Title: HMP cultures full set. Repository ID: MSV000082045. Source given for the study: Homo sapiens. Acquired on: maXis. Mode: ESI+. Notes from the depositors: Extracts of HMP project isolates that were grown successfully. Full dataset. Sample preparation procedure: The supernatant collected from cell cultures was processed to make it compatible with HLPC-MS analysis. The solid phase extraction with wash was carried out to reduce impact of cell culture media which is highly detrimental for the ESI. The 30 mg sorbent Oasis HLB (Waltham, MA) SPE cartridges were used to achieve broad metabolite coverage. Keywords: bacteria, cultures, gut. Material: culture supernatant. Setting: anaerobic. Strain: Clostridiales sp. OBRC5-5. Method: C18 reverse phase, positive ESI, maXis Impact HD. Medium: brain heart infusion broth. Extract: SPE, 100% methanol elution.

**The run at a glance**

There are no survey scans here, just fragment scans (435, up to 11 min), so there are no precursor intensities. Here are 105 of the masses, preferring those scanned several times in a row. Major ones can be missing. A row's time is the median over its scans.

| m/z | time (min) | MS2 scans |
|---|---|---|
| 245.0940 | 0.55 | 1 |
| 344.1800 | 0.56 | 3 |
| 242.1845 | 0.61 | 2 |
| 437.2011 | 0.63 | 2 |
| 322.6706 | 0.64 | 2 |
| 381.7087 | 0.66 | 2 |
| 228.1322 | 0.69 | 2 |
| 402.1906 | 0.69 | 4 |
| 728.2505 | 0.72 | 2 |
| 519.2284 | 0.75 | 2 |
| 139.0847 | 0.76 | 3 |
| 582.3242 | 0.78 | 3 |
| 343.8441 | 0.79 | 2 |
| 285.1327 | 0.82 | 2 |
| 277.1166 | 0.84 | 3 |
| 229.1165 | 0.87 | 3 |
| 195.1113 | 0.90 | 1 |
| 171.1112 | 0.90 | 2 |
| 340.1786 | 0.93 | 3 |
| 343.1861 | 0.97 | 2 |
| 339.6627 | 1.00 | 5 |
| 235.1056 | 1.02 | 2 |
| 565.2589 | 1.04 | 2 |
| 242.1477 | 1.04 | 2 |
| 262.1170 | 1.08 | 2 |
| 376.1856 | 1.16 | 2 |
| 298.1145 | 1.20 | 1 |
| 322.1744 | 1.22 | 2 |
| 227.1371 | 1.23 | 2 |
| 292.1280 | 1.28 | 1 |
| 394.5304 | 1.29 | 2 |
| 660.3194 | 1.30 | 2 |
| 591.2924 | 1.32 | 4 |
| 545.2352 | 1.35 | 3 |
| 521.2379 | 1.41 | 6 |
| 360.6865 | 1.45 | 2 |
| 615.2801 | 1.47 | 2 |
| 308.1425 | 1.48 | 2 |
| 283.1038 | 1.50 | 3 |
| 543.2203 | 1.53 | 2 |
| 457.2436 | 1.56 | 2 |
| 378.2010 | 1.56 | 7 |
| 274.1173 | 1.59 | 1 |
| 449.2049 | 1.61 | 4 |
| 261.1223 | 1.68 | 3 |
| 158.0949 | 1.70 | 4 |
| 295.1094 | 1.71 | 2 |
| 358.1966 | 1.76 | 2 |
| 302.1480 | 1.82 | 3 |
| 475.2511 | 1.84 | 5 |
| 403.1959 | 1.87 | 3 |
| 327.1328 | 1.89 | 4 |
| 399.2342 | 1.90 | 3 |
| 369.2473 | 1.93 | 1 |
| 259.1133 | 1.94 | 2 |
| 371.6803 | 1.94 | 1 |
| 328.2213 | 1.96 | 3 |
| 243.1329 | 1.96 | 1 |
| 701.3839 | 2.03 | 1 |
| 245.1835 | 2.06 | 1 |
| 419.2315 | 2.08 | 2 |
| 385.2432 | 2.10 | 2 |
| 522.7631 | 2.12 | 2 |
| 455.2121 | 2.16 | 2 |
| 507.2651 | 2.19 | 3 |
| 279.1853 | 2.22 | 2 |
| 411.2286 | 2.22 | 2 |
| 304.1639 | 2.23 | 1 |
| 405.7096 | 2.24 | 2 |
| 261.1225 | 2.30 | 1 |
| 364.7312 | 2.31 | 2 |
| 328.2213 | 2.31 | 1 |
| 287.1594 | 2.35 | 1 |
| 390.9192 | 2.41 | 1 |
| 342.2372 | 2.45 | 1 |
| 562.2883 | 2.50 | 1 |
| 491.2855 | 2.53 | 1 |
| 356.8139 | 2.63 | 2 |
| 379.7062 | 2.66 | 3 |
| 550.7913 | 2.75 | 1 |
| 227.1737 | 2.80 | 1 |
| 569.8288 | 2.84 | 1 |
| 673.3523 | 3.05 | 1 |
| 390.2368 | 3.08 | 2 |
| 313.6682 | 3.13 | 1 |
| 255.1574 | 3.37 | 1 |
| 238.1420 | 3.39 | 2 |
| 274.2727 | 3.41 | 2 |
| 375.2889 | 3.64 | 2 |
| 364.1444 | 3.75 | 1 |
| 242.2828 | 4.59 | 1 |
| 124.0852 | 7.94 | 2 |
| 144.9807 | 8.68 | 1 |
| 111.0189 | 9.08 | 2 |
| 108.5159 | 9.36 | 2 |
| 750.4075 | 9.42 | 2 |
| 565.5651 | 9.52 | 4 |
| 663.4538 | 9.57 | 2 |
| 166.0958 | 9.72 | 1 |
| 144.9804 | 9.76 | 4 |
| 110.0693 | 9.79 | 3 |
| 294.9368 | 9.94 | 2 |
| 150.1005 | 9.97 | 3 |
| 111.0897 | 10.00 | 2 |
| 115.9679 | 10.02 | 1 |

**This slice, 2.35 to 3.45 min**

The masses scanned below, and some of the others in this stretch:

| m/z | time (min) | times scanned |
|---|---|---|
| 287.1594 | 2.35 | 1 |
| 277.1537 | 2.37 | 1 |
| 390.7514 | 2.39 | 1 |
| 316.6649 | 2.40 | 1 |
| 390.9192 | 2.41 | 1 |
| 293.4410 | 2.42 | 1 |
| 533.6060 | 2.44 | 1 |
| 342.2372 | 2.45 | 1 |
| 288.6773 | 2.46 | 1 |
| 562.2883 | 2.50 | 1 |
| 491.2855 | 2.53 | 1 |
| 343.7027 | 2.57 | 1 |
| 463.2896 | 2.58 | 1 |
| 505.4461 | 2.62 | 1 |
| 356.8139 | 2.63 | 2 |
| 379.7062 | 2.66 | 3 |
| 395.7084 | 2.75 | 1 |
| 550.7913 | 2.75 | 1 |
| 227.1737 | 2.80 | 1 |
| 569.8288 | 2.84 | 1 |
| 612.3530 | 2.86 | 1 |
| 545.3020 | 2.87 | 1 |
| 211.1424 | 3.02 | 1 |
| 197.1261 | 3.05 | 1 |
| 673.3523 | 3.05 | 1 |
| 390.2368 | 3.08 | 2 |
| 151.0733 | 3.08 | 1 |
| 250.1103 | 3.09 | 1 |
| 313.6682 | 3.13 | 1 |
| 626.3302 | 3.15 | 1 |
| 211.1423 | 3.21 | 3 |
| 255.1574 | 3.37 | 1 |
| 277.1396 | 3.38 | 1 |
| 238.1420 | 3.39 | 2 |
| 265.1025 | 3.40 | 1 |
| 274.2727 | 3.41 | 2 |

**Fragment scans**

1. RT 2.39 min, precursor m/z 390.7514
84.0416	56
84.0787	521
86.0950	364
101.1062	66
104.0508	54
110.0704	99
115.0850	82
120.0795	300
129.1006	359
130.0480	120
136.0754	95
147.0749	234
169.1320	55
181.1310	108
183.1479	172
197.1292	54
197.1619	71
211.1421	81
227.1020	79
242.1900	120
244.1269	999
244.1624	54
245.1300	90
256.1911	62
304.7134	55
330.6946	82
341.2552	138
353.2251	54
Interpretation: Fragments with one fitting formula: 147.0749 C5H11N2O3+, 101.1062 C5H13N2+, 86.0950 C5H12N+. No formula scored well. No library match.

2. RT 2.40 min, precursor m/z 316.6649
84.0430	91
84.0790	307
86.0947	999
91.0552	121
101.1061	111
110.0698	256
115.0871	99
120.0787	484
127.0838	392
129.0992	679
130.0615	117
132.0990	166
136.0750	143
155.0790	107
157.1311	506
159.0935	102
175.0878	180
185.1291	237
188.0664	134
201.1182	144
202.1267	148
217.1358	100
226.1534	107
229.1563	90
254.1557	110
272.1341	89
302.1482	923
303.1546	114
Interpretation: Fragments with one fitting formula: 115.0871 C5H11N2O+, 101.1061 C5H13N2+, 91.0552 C7H7+. No formula scored well. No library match.

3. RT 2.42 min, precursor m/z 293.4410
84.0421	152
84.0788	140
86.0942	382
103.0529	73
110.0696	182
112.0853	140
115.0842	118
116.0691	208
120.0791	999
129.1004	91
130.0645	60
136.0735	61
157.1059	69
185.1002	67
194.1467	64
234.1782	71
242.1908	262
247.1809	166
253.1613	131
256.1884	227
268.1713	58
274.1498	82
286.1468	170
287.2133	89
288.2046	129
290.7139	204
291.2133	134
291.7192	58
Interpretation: No formula scored well. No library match.

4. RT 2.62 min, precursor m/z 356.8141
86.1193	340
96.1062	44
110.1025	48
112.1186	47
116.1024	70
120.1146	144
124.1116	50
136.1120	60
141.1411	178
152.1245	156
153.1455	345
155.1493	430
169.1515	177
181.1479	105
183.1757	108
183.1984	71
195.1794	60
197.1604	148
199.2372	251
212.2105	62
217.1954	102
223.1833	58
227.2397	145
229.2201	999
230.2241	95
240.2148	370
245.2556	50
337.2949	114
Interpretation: Fragments with one fitting formula: 136.1120 C9H14N+, 124.1116 C8H14N+. No formula scored well. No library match.

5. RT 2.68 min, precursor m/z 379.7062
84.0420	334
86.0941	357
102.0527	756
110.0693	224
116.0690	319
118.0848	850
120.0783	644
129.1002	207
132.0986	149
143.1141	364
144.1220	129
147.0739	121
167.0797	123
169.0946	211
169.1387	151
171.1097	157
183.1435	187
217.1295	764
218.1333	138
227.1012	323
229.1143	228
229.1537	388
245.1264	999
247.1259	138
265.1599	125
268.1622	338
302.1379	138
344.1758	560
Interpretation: Fragments with one fitting formula: 118.0848 C5H12NO2+, 116.0690 C5H10NO2+. No formula scored well. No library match.

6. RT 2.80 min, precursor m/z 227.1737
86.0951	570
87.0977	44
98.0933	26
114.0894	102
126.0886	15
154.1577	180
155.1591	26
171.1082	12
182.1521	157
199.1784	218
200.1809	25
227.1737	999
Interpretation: [M+H]+ of C12H22N2O2; a weak lead is Cyclo(L-leucyl-leucyl), CC(C)CC1NC(=O)C(CC(C)C)NC1=O or something close to it.
Peak formulas, by exact mass: 227.1737: C12H23N2O2+ (precursor); 199.1784: C11H23N2O+; 182.1521: C11H20NO+; 154.1577: C10H20N+; 86.0951: C5H12N+

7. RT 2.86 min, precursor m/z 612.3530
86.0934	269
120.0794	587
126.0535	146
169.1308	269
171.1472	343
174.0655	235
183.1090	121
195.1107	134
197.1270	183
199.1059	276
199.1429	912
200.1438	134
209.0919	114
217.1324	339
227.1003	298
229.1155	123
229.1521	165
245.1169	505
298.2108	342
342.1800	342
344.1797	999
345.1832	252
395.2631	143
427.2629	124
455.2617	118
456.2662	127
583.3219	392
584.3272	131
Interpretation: No formula scored well. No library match.

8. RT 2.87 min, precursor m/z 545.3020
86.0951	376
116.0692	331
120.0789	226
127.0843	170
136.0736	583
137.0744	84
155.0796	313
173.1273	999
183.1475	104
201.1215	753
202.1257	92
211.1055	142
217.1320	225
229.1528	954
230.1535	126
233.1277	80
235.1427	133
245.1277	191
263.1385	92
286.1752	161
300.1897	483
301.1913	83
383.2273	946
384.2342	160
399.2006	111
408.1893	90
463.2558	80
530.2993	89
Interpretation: Fragments with one fitting formula: 116.0692 C5H10NO2+, 86.0951 C5H12N+. No formula scored well. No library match.

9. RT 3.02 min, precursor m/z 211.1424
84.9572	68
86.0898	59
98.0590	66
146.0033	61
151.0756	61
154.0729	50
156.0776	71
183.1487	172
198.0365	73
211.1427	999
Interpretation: [M+H]+ of C11H18N2O2; a weak lead is Cyclo(proline-leucine), CC(C)CC1NC(=O)C2CCCN2C1=O or something close to it. A better scan would help confirm this.
Chance of each structure for C11H18N2O2 [M+H]+: Cyclo(proline-leucine), CC(C)CC1NC(=O)C2CCCN2C1=O (0.36); CCCCC1NC(=O)C2CCCN2C1=O (0.04); not listed (0.60)
Peak formulas, by exact mass: 211.1427: C11H19N2O2+ (precursor); 183.1487: C10H19N2O+; 154.0729: C7H10N2O2+•; 151.0756: C9H11O2+; 98.0590: C5H8NO+

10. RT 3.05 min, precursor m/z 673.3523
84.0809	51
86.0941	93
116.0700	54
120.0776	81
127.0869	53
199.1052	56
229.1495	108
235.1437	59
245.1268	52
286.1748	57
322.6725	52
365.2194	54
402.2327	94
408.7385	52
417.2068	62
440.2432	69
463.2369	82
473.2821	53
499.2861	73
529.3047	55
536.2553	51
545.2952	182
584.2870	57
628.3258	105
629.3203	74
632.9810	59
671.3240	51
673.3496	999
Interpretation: C31H50N6NaO9+; most likely C31H50N6O9 as [M+Na]+. No structure assigned. Another ion of the same compound would help confirm this.
Peak formulas, by exact mass: 673.3496: C31H50N6NaO9+ (precursor); 629.3203: C29H46N6NaO8+; 628.3258: C30H47N5NaO8+; 529.3047: C24H46N2NaO9+; 440.2432: C26H34NO5+; 199.1052: C7H16N2NaO3+; 127.0869: C6H11N2O+; 116.0700: C5H10NO2+; 84.0809: C5H10N+

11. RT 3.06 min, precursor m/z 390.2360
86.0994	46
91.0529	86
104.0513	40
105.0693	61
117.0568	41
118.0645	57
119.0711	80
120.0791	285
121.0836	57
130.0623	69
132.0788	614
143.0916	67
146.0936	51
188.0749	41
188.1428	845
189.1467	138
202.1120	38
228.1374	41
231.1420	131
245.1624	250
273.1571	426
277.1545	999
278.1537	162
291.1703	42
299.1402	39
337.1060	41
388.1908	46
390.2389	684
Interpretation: Best ion formula, uncertain: C21H32N3O4+.
Peak formulas, by exact mass: 390.2389: C21H32N3O4+ (precursor); 291.1703: C16H23N2O3+; 278.1537: C19H20NO+; 277.1545: C15H21N2O3+; 273.1571: C16H21N2O2+; 245.1624: C15H21N2O+; 228.1374: C15H18NO+; 188.1428: C13H18N+; 119.0711: C5H11O3+; 118.0645: C8H8N+; 105.0693: C8H9+; 91.0529: C7H7+

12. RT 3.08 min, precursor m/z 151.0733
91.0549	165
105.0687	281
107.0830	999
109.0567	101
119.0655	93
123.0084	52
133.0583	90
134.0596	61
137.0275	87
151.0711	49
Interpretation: Best ion formula, uncertain: C7H12NaO2+. A better scan would help confirm this.
Peak formulas, by exact mass: 151.0711: C7H12NaO2+ (precursor); 91.0549: C7H7+

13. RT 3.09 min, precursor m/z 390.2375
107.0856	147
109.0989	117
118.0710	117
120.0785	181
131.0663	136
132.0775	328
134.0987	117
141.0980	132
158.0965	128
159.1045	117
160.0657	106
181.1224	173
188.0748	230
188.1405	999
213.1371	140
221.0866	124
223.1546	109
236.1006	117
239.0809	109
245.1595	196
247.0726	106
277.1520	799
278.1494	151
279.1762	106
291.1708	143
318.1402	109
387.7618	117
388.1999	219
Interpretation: Best ion formula, uncertain: C21H32N3O4+. A better scan would help confirm this.
Peak formulas, by exact mass: 291.1708: C16H23N2O3+; 278.1494: C14H20N3O3+; 277.1520: C15H21N2O3+; 236.1006: C11H14N3O3+; 223.1546: C13H21NO2+•; 213.1371: C14H17N2+; 181.1224: C11H17O2+; 159.1045: C11H13N+•; 158.0965: C11H12N+; 107.0856: C8H11+

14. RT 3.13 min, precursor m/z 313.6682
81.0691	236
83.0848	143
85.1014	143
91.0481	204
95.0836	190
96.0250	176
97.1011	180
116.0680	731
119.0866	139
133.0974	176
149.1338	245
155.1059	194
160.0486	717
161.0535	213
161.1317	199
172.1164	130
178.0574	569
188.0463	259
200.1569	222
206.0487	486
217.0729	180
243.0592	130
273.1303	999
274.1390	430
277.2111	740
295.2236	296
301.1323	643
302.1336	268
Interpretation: Fragments with one fitting formula: 97.1011 C7H13+, 85.1014 C6H13+, 83.0848 C6H11+. No formula scored well. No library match.

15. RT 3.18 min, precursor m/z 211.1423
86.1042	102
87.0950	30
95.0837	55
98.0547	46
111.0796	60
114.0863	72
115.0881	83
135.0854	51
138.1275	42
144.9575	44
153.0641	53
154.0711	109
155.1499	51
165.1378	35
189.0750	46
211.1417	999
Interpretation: The ion is C11H19N2O2+. A better scan would help confirm this.

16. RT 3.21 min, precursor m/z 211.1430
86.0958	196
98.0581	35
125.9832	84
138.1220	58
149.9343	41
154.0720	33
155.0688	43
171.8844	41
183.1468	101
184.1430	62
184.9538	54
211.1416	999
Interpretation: C11H19N2O2+; most likely C11H18N2O2 as [M+H]+. No structure assigned.

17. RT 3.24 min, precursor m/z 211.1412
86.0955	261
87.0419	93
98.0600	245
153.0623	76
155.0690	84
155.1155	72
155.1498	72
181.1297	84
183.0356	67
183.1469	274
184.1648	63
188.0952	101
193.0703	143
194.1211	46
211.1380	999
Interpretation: Losses from the precursor: CO to 183.1469, CH2O to 181.1297. Fragments with one fitting formula: 86.0955 C5H12N+. No formula scored well. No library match.

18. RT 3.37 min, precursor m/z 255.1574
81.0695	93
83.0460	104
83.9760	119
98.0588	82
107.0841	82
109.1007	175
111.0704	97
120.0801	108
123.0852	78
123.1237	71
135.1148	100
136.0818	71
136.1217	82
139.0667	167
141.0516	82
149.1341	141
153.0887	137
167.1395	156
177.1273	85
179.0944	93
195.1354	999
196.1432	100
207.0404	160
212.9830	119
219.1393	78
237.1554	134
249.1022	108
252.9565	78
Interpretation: Losses from the precursor: C2H4O2 to 195.1354, C6H10O4 to 109.1007. Fragments with one fitting formula: 109.1007 C8H13+, 81.0695 C6H9+. No formula scored well. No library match.

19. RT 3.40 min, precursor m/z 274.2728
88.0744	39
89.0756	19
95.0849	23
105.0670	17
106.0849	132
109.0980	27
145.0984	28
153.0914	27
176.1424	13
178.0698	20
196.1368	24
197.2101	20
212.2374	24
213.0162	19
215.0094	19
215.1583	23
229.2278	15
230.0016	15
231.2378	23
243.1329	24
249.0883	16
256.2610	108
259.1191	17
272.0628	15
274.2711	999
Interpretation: C16H36NO2+; most likely C16H35NO2 as [M+H]+. No structure assigned.

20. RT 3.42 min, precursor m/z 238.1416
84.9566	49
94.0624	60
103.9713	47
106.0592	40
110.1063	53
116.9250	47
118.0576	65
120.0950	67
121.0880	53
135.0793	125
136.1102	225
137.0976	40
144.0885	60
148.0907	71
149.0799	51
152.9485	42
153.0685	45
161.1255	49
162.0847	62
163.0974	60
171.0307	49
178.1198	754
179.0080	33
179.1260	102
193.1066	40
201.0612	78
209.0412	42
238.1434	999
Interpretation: The ion is C13H20NO3+. A better scan would help confirm this.

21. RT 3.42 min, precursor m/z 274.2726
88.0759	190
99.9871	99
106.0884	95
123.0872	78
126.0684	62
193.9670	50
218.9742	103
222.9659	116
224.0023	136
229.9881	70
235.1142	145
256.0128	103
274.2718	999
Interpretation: The ion is C16H36NO2+. A better scan would help confirm this.

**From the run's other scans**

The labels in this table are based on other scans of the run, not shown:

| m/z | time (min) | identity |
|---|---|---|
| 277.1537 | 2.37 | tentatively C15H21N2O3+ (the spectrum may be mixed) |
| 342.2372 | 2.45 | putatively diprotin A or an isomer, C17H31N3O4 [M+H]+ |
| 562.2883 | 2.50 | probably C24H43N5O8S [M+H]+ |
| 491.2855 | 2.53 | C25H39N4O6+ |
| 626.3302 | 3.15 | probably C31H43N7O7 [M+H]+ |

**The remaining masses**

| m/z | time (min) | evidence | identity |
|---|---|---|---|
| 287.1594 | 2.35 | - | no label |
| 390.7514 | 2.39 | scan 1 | no label |
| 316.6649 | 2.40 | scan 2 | no label |
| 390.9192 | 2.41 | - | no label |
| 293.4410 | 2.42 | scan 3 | no label |
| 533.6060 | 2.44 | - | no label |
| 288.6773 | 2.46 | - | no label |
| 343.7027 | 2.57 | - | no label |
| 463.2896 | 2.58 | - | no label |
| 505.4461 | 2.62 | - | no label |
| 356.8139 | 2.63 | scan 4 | no label |
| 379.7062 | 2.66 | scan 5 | no label |
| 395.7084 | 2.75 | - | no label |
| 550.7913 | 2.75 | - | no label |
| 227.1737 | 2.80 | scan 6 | tentatively Cyclo(L-leucyl-leucyl) or an isomer, C12H22N2O2 [M+H]+ |
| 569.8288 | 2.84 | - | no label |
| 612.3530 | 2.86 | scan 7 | no label |
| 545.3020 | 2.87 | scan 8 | no label |
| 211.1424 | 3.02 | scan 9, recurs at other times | tentatively Cyclo(proline-leucine) or an isomer, C11H18N2O2 [M+H]+ (perhaps background, or a peak's tail) |
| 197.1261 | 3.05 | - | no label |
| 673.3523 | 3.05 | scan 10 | probably C31H50N6O9 [M+Na]+ |
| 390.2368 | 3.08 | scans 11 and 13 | tentatively C21H32N3O4+ |
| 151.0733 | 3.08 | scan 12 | tentatively C7H12NaO2+ |
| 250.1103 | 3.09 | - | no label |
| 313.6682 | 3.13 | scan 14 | no label |
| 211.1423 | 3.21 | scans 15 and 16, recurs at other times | probably C11H18N2O2 [M+H]+ (perhaps background, or a peak's tail) |
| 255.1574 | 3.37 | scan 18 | no label |
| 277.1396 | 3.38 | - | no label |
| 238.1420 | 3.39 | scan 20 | probably C13H20NO3+ |
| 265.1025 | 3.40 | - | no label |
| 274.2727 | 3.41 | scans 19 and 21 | probably C16H35NO2 [M+H]+ |